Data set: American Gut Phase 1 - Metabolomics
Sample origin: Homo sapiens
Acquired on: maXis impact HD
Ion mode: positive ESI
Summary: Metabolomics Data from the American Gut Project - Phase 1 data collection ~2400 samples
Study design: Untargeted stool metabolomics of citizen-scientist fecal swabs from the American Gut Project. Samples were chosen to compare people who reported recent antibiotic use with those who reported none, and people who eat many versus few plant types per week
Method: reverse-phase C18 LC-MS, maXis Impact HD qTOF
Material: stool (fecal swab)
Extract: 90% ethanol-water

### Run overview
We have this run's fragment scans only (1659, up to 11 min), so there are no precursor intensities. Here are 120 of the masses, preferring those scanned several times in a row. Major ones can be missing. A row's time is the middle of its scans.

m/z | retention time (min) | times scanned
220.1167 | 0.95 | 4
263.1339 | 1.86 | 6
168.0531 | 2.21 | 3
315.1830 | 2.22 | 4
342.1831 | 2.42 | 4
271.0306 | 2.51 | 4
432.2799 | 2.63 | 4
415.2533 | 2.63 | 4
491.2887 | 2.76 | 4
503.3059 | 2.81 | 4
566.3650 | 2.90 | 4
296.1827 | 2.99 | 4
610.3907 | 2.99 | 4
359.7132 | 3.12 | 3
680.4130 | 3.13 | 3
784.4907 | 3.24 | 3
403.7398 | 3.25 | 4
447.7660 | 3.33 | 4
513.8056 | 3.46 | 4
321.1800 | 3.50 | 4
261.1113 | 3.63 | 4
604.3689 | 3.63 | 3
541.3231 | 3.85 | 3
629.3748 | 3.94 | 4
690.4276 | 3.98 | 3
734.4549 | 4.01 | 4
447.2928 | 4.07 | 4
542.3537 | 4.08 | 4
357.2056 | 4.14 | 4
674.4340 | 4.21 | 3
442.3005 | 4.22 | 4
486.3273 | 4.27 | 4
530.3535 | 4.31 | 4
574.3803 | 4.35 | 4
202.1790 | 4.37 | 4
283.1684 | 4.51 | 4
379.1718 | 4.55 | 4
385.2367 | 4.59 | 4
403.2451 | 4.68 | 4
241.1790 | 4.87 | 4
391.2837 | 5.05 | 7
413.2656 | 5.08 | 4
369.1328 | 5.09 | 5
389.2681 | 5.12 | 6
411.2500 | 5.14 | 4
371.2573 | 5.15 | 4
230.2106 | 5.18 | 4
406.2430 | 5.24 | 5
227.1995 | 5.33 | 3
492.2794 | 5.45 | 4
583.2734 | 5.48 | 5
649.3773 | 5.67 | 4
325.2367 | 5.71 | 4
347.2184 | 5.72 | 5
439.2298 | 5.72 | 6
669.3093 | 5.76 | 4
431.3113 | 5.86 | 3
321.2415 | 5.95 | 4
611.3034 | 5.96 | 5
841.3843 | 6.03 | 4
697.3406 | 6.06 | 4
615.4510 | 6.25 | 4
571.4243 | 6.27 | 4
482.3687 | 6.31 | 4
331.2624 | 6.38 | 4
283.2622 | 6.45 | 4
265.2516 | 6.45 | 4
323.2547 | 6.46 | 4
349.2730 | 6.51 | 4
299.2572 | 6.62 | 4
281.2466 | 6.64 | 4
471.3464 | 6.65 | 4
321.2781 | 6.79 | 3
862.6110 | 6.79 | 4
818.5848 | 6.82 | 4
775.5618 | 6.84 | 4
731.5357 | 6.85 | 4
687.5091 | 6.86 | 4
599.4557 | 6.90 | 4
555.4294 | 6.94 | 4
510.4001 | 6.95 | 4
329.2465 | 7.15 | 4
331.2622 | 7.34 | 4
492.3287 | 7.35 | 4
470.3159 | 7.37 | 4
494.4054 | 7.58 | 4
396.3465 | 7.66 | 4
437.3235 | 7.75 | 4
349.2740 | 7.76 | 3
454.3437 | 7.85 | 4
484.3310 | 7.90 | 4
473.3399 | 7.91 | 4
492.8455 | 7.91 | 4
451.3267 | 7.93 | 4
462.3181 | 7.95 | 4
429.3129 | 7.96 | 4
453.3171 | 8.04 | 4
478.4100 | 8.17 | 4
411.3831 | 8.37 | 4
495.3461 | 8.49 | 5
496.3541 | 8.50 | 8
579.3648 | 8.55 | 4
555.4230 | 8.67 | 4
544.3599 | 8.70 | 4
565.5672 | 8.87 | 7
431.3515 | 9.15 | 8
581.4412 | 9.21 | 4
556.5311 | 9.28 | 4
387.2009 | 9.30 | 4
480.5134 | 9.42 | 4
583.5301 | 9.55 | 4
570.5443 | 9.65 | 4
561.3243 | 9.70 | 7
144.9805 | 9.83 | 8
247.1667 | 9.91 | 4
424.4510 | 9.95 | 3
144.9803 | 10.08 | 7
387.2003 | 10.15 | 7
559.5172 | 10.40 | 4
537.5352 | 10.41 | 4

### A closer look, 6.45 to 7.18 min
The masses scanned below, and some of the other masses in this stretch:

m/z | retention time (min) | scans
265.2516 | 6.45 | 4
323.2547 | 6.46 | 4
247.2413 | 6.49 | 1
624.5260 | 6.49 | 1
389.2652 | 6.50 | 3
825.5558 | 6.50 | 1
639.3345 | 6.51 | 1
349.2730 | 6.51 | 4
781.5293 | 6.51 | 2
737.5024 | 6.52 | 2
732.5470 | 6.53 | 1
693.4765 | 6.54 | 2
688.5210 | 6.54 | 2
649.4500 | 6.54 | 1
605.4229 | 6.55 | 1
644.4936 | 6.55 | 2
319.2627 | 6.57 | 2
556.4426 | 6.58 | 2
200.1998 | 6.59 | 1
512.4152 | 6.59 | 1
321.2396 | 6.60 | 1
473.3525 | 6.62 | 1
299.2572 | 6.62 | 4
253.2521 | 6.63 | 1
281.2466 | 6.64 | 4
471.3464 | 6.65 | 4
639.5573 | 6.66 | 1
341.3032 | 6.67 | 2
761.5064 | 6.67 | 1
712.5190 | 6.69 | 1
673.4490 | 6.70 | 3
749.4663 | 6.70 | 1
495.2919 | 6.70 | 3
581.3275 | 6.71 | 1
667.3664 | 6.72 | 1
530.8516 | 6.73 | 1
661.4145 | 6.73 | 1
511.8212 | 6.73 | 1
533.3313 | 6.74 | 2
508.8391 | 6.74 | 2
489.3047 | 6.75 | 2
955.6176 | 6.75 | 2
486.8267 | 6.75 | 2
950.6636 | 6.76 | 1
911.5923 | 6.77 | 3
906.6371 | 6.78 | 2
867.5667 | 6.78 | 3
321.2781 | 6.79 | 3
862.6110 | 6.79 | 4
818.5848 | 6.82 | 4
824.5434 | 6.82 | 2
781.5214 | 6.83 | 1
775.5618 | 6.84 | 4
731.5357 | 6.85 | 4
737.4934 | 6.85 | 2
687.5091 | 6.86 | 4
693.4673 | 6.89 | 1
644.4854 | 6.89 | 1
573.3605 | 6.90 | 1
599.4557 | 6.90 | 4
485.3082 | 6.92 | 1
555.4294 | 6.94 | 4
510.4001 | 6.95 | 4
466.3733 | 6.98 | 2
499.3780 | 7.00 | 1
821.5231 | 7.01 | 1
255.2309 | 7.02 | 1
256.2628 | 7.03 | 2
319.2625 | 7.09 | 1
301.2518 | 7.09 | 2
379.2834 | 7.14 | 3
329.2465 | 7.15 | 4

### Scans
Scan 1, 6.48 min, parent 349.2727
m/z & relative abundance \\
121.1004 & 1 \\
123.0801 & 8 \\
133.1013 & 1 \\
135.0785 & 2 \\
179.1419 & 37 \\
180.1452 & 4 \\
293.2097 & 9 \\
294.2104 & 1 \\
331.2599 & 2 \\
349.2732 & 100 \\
The ion is C22H37O3+.

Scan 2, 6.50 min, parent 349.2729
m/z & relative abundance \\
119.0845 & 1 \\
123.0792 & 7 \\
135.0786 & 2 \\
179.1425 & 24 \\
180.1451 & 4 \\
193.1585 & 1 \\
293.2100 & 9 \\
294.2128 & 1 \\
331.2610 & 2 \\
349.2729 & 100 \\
The ion is C22H37O3+.

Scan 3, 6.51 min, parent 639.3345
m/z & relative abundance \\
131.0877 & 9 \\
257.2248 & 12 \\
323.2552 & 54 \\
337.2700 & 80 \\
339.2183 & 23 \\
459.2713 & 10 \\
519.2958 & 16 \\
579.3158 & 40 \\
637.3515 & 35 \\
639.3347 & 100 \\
Losses from the precursor: C6H12O6 to 459.2713. Ion formula probably C31H52NaO12+. This scan alone may not settle the call.

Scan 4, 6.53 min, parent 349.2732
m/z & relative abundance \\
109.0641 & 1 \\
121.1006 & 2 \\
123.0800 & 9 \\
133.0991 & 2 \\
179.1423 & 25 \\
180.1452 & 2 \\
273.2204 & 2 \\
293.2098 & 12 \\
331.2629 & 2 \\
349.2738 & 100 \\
The ion is C22H37O3+.

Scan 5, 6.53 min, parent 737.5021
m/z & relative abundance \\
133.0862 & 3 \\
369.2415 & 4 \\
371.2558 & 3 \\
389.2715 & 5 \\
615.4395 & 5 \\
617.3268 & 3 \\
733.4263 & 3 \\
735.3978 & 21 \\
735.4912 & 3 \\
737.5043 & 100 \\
Ion formula probably C36H74NaO13+. This ion alone may not settle the call.

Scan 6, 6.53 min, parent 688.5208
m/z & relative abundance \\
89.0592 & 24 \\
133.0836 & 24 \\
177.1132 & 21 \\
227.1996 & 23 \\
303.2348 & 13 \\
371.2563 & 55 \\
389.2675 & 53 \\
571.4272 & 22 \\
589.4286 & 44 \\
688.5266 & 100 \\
Small ions: 89.0592 C4H9O2+.

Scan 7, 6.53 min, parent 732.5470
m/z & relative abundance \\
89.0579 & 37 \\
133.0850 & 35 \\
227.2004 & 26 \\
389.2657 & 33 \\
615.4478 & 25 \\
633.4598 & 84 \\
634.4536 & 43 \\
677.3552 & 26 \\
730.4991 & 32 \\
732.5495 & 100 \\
Ion formula probably C36H78NO13+. This scan alone may not settle the call.

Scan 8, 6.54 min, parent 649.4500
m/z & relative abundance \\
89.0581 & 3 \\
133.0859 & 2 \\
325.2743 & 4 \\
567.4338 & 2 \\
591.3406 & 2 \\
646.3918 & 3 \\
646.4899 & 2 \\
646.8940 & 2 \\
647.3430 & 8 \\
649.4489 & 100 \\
Ion formula probably C32H66NaO11+. This scan alone may not settle the call.

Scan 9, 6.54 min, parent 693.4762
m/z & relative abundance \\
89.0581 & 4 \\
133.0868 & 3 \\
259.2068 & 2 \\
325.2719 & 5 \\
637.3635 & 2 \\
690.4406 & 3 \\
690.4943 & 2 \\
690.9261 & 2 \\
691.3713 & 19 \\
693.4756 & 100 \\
Ion formula probably C36H69O12+. This scan alone may not settle the call.

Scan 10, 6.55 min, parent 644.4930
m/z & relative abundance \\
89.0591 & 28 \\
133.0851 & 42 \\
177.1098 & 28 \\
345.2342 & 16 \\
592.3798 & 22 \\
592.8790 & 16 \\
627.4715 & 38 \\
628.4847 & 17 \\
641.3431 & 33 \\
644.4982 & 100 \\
Small ions: 89.0591 C4H9O2+.

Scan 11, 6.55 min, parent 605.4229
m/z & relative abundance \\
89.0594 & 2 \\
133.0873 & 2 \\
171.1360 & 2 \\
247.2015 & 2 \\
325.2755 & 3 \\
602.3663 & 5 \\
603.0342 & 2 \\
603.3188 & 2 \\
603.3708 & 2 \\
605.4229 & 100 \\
Ion formula probably C30H62NaO10+.

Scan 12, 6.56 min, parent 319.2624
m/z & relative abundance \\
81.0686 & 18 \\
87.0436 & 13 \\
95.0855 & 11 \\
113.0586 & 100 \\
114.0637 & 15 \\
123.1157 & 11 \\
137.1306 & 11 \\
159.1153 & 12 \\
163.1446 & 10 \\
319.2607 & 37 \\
The ion is C21H35O2+. This scan alone may not settle the call.
Chance of each structure for C21H34O2 [M+H]+:
3alpha-hydroxy-5alpha-pregnan-20-one, CC(=O)C1CCC2C3CCC4CC(O)CCC4(C)C3CCC12C, p=0.27
5alpha-pregnan-20beta-ol-3-one, CC(O)C1CCC2C3CCC4CC(=O)CCC4(C)C3CCC12C, p=0.08
CC1CC(=O)CC2CCC3C(CCC4(C)C3CCC4(C)O)C12C, p=0.08
Methasterone, CC1CC2(C)C(CCC3C2CCC2(C)C3CCC2(C)O)CC1=O, p=0.05
something else, p=0.52

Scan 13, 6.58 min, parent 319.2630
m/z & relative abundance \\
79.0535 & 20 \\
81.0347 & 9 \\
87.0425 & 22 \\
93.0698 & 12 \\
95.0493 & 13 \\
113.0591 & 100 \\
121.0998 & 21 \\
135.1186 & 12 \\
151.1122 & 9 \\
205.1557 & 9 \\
The ion is C21H35O2+.
Chance of each structure for C21H34O2 [M+H]+:
3alpha-hydroxy-5alpha-pregnan-20-one, CC(=O)C1CCC2C3CCC4CC(O)CCC4(C)C3CCC12C, p=0.33
5alpha-pregnan-20beta-ol-3-one, CC(O)C1CCC2C3CCC4CC(=O)CCC4(C)C3CCC12C, p=0.07
CC12CCC3C(CCC4C5CCCC43CCC5O)C1CCC2O, p=0.06
something else, p=0.54

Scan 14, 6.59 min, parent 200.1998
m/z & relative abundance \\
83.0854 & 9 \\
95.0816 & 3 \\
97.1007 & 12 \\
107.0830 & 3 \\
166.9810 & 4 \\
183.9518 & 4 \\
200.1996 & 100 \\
The ion is C12H26NO+. This scan alone may not settle the call.

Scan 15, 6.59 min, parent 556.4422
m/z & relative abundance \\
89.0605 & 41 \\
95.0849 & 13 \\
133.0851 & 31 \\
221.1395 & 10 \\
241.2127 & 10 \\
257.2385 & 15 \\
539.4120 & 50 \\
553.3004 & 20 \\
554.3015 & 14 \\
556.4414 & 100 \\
Ion formula probably C28H62NO9+.

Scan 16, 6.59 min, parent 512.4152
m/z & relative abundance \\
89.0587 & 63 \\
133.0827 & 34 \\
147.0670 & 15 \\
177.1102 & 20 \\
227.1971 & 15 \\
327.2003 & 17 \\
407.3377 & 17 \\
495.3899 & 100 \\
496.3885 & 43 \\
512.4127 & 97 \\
Losses from the precursor: NH3 to 495.3899. Ion formula probably C26H58NO8+.
Chance of each structure for C26H54O8 [M+NH4]+:
Dodecylheptaglycol, CCCCCCCCCCCCOCCOCCOCCOCCOCCOCCOCCO, p=0.21
something else, p=0.79

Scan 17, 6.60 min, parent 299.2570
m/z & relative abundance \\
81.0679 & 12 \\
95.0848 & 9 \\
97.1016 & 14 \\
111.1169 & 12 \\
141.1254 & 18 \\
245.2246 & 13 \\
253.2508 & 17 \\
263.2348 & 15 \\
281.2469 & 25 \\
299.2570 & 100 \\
Losses from the precursor: H2O to 281.2469, 2 H2O to 263.2348, CH2O2 to 253.2508, 3 H2O to 245.2246. C18H35O3+; most likely C18H34O3 as [M+H]+. No structure assigned.
Chance of each structure for C18H34O3 [M+H]+:
10-Oxooctadecanoic acid, CCCCCCCCC(=O)CCCCCCCCC(=O)O, p=0.26
FA 18:1+1O, CCCCCCCCC1OC1CCCCCCCC(=O)O, p=0.05
something else, p=0.69

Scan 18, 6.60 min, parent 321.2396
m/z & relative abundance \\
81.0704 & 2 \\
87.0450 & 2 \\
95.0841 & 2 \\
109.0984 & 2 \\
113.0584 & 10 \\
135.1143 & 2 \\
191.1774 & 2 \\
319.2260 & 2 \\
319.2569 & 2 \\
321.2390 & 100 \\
Comes out with scan 17, and together they fit one molecule, C18H34O3, as [M+H]+ there and [M+Na]+ here. That would make the ion C18H34NaO3+.

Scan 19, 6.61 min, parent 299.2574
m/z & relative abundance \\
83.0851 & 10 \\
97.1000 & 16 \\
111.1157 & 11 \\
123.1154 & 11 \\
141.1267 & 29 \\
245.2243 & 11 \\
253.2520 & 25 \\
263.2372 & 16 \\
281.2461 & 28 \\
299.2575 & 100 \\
The ion is C18H35O3+.

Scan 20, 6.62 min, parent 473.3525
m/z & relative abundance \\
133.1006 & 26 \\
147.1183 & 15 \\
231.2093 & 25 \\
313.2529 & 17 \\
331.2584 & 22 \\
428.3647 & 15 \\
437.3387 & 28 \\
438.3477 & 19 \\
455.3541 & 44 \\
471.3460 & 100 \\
Ion formula probably C30H47O4+. What was isolated is the M+2 isotope of that ion.

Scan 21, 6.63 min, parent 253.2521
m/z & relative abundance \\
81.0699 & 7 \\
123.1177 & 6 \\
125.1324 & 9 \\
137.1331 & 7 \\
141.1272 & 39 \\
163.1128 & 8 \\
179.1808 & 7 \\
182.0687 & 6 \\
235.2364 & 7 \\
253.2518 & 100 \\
C17H33O+; most likely C17H32O as [M+H]+. No structure assigned.
Chance of each structure for C17H32O [M+H]+:
Siphonarienone, CCCC(C)CC(C)CC(C)C=C(C)C(=O)CC, p=0.10
CCCCCCC=CCCC(=O)CCCCCC (in silico), p=0.04
something else, p=0.86

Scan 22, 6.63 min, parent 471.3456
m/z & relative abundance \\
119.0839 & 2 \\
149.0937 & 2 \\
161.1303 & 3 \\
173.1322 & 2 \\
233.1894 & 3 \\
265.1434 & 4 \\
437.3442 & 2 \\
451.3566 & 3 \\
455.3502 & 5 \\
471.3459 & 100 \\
The ion is C30H47O4+.

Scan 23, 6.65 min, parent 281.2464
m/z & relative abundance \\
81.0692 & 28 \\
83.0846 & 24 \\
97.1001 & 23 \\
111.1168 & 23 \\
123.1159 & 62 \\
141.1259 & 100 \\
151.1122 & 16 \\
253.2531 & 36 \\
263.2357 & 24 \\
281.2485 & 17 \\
Elutes with scan 17, and together they fit one molecule, C18H34O3, as [M+H]+ there and [M+H-H2O]+ here. That would make the ion C18H33O2+.

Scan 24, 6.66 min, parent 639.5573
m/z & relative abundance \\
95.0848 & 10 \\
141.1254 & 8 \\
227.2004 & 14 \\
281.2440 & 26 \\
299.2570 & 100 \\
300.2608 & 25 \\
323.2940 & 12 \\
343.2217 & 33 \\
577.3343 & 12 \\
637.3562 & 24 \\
Ion formula probably C39H75O6+.

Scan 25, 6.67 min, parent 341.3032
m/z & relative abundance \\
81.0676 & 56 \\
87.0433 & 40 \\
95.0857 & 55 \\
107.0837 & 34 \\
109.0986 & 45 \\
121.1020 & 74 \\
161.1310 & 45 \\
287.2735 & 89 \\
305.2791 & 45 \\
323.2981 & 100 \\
The ion is C21H41O3+. This scan alone may not settle the call.

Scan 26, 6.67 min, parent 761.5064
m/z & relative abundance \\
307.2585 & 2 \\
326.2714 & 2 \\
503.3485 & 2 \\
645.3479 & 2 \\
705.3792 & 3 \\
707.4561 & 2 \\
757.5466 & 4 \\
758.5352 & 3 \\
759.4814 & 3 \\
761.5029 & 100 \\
Ion formula probably C40H73O13+. This scan alone may not settle the call.

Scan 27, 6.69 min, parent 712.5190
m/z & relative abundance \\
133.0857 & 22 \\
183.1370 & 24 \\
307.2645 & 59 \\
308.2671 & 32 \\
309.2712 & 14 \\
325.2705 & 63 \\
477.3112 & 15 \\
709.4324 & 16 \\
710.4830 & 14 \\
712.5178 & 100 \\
Ion formula probably C36H74NO12+. This scan alone may not settle the call.

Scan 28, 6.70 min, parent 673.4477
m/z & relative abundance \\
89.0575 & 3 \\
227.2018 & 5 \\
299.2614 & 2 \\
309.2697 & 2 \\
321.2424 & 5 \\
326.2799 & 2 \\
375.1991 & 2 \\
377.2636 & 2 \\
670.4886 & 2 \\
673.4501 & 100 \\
Ion formula probably C36H65O11+. This scan alone may not settle the call.

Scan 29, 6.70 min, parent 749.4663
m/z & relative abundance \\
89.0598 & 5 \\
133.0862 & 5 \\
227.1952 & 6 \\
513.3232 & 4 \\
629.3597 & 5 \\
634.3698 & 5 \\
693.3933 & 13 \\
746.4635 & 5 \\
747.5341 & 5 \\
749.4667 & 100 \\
The ion is C36H70NaO14+. This ion alone may not settle the call.

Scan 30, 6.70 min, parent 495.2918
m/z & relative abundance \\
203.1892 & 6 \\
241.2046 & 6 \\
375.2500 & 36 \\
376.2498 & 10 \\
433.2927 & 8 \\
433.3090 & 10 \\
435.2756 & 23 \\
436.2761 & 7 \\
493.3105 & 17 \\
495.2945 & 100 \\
The ion is C25H44NaO8+. This scan alone may not settle the call.

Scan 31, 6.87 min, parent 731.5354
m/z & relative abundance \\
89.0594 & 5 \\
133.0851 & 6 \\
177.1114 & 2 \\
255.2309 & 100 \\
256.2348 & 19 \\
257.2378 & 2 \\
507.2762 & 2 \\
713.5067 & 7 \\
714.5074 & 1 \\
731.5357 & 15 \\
Tentative formulas, best first: C39H76N2O8P+ 0.32.

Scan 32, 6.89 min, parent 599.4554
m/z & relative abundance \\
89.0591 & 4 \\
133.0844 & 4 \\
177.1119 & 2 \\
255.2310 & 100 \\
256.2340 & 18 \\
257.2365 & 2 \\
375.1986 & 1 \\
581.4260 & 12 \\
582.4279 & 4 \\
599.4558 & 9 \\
Ion formula probably C31H65O10+. What was isolated is the M+2 isotope of that ion.

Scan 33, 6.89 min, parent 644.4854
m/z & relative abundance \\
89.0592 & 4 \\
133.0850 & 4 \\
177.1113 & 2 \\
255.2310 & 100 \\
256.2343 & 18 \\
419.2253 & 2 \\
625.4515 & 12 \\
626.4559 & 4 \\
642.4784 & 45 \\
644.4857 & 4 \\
Ion formula probably C34H71KNO7+. This ion alone may not settle the call.

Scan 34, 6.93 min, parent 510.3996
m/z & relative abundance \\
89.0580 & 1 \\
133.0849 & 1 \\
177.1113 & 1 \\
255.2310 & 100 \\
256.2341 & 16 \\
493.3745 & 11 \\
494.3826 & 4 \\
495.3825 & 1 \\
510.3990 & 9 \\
Losses from the precursor: NH3 to 493.3745. [M+NH4]+ of C26H52O8; a weak lead is CCCCCCCCCCCCCC(=O)OCCOCCOCCOCCOCCOCCO or something close to it.

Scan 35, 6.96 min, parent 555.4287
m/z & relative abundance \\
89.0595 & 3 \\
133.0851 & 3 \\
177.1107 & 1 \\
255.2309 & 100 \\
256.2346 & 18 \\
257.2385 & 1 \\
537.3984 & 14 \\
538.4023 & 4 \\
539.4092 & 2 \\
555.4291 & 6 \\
Ion formula probably C29H61O9+. What was isolated is the M+2 isotope of that ion.

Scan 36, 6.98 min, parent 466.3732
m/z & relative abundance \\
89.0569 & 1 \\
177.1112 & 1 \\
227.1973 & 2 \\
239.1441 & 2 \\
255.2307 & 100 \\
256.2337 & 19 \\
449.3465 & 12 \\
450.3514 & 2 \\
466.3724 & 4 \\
Losses from the precursor: NH3 to 449.3465. [M+NH4]+ of C24H48O7; a weak lead is CCCCCCCCCCCCCC(=O)OCCOCCOCCOCCOCCO or something close to it.

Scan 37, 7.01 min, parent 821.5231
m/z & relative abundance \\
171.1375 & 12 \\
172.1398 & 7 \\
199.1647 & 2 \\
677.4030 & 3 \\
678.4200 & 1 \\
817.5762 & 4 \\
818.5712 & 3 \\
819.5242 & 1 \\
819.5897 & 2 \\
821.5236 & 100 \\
C40H78NaO15+; most likely C40H78O15 as [M+Na]+. No structure assigned.

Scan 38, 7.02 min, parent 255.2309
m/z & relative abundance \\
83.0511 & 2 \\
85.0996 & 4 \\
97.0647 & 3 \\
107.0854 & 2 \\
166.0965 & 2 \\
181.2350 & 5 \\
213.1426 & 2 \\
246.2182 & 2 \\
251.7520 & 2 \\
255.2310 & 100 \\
The ion is C16H31O2+. This scan alone may not settle the call.

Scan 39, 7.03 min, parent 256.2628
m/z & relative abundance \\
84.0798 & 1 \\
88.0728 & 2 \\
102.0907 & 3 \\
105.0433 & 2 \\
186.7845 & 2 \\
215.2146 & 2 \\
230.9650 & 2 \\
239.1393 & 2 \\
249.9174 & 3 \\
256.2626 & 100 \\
C16H34NO+; most likely C16H33NO as [M+H]+. No structure assigned.

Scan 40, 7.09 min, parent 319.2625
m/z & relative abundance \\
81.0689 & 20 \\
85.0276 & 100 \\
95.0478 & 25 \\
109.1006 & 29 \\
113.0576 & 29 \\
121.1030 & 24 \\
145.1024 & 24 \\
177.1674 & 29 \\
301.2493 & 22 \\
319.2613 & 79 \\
Tentatively the lipid FA 21:4 (C21H34O2, [M+H]+).

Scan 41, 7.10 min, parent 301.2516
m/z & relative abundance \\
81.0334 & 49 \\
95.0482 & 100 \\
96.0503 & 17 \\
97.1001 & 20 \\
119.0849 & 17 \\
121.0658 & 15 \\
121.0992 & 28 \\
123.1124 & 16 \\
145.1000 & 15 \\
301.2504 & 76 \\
Elutes with scan 40, and together they fit one molecule, C21H34O2, as [M+H]+ there and [M+H-H2O]+ here. That would make the ion C21H33O+.

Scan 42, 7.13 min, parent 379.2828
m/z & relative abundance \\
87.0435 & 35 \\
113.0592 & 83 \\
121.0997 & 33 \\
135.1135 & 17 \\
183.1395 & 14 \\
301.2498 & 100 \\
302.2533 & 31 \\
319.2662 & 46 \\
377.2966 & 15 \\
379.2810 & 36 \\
The ion is C23H39O4+. This scan alone may not settle the call.

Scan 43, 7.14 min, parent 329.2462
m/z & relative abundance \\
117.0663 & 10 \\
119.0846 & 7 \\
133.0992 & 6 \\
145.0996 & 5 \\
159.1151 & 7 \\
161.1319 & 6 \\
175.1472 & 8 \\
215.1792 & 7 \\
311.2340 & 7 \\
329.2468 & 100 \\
Losses from the precursor: H2O to 311.2340. The ion is C22H33O2+.

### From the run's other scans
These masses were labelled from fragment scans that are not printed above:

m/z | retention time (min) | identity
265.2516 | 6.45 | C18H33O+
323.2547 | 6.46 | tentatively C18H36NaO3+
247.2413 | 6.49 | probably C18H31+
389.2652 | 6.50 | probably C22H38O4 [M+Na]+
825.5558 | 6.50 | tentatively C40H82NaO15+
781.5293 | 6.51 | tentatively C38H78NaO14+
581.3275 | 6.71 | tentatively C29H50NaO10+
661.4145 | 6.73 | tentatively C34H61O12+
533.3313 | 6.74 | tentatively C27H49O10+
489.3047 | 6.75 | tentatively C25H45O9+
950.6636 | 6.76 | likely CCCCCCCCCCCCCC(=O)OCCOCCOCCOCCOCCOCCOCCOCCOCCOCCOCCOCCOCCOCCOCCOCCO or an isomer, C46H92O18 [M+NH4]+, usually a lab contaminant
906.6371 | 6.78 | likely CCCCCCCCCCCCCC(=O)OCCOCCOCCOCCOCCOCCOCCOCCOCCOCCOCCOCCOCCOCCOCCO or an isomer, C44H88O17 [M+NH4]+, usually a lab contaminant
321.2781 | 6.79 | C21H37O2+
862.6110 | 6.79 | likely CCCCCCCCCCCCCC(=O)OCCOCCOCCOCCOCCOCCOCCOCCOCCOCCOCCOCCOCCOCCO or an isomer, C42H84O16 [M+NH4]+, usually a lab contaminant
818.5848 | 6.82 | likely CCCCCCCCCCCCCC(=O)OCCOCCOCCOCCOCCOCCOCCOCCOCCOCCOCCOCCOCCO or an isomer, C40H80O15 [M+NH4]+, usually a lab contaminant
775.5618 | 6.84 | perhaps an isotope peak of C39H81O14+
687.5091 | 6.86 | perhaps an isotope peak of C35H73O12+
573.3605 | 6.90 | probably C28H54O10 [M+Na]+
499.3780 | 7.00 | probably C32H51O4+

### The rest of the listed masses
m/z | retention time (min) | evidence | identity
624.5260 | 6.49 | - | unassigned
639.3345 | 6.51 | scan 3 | tentatively C31H52NaO12+
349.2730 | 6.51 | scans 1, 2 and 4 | C22H37O3+
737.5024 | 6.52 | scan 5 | tentatively C36H74NaO13+
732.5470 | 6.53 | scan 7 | tentatively C36H78NO13+
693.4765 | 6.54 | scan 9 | tentatively C36H69O12+
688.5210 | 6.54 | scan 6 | unassigned
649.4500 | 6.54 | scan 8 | tentatively C32H66NaO11+
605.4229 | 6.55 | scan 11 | tentatively C30H62NaO10+
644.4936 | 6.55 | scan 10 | unassigned
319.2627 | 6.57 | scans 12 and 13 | probably C21H35O2+
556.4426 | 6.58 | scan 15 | tentatively C28H62NO9+
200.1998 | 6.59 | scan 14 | probably C12H26NO+
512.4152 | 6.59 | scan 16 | tentatively C26H58NO8+
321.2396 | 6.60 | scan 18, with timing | probably [M+Na]+ of the molecule that gives 299.2572 (C18H34O3)
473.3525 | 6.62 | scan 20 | perhaps an isotope peak of C30H47O4+
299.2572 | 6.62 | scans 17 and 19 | probably C18H34O3 [M+H]+
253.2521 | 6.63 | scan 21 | probably C17H32O [M+H]+
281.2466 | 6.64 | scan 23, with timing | probably [M+H-H2O]+ of the molecule that gives 299.2572 (C18H34O3)
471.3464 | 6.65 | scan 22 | probably C30H47O4+
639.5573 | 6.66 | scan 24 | tentatively C39H75O6+
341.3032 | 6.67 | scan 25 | probably C21H41O3+
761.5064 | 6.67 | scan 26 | tentatively C40H73O13+
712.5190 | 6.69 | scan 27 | tentatively C36H74NO12+
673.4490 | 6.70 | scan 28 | tentatively C36H65O11+
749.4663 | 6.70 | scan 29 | probably C36H70NaO14+
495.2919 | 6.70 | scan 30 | probably C25H44NaO8+
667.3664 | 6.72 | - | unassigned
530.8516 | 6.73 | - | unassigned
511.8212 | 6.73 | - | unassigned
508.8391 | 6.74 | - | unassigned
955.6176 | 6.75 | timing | probably [M+Na]+ of the molecule that gives 950.6636 (C46H92O18), usually a lab contaminant
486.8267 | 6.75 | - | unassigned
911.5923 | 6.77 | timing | probably [M+Na]+ of the molecule that gives 906.6371 (C44H88O17), usually a lab contaminant
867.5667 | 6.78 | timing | probably [M+Na]+ of the molecule that gives 862.6110 (C42H84O16), usually a lab contaminant
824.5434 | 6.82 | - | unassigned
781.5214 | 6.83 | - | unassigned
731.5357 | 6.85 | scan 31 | unassigned
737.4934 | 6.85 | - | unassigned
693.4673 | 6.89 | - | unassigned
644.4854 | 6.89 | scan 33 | tentatively C34H71KNO7+
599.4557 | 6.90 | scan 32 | perhaps an isotope peak of C31H65O10+
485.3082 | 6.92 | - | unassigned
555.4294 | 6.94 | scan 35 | perhaps an isotope peak of C29H61O9+
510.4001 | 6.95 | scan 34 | tentatively CCCCCCCCCCCCCC(=O)OCCOCCOCCOCCOCCOCCO or an isomer, C26H52O8 [M+NH4]+, usually a lab contaminant
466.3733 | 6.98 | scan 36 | tentatively CCCCCCCCCCCCCC(=O)OCCOCCOCCOCCOCCO or an isomer, C24H48O7 [M+NH4]+, usually a lab contaminant
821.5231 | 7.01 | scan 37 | probably C40H78O15 [M+Na]+
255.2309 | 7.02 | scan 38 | probably C16H31O2+
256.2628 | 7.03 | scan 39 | probably C16H33NO [M+H]+
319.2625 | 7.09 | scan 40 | tentatively FA 21:4, C21H34O2 [M+H]+
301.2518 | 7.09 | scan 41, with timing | probably [M+H-H2O]+ of the molecule that gives 319.2625 (tentatively FA 21:4)
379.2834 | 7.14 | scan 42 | probably C23H39O4+
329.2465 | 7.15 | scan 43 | probably C22H33O2+

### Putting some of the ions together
- At 6.62 min, 3 masses probably come from one molecule, C18H34O3: 299.2572 [M+H]+, 321.2396 [M+Na]+ and 281.2466 [M+H-H2O]+.
- At 6.76 min, 2 masses probably come from one molecule, likely CCCCCCCCCCCCCC(=O)OCCOCCOCCOCCOCCOCCOCCOCCOCCOCCOCCOCCOCCOCCOCCOCCO or an isomer (C46H92O18), usually a lab contaminant: 950.6636 [M+NH4]+ and 955.6176 [M+Na]+.
- At 6.78 min, 2 masses probably come from one molecule, likely CCCCCCCCCCCCCC(=O)OCCOCCOCCOCCOCCOCCOCCOCCOCCOCCOCCOCCOCCOCCOCCO or an isomer (C44H88O17), usually a lab contaminant: 906.6371 [M+NH4]+ and 911.5923 [M+Na]+.
- At 6.79 min, 2 masses probably come from one molecule, likely CCCCCCCCCCCCCC(=O)OCCOCCOCCOCCOCCOCCOCCOCCOCCOCCOCCOCCOCCOCCO or an isomer (C42H84O16), usually a lab contaminant: 862.6110 [M+NH4]+ and 867.5667 [M+Na]+.
- At 7.09 min, 2 masses probably come from one molecule, tentatively FA 21:4 (C21H34O2): 319.2625 [M+H]+ and 301.2518 [M+H-H2O]+.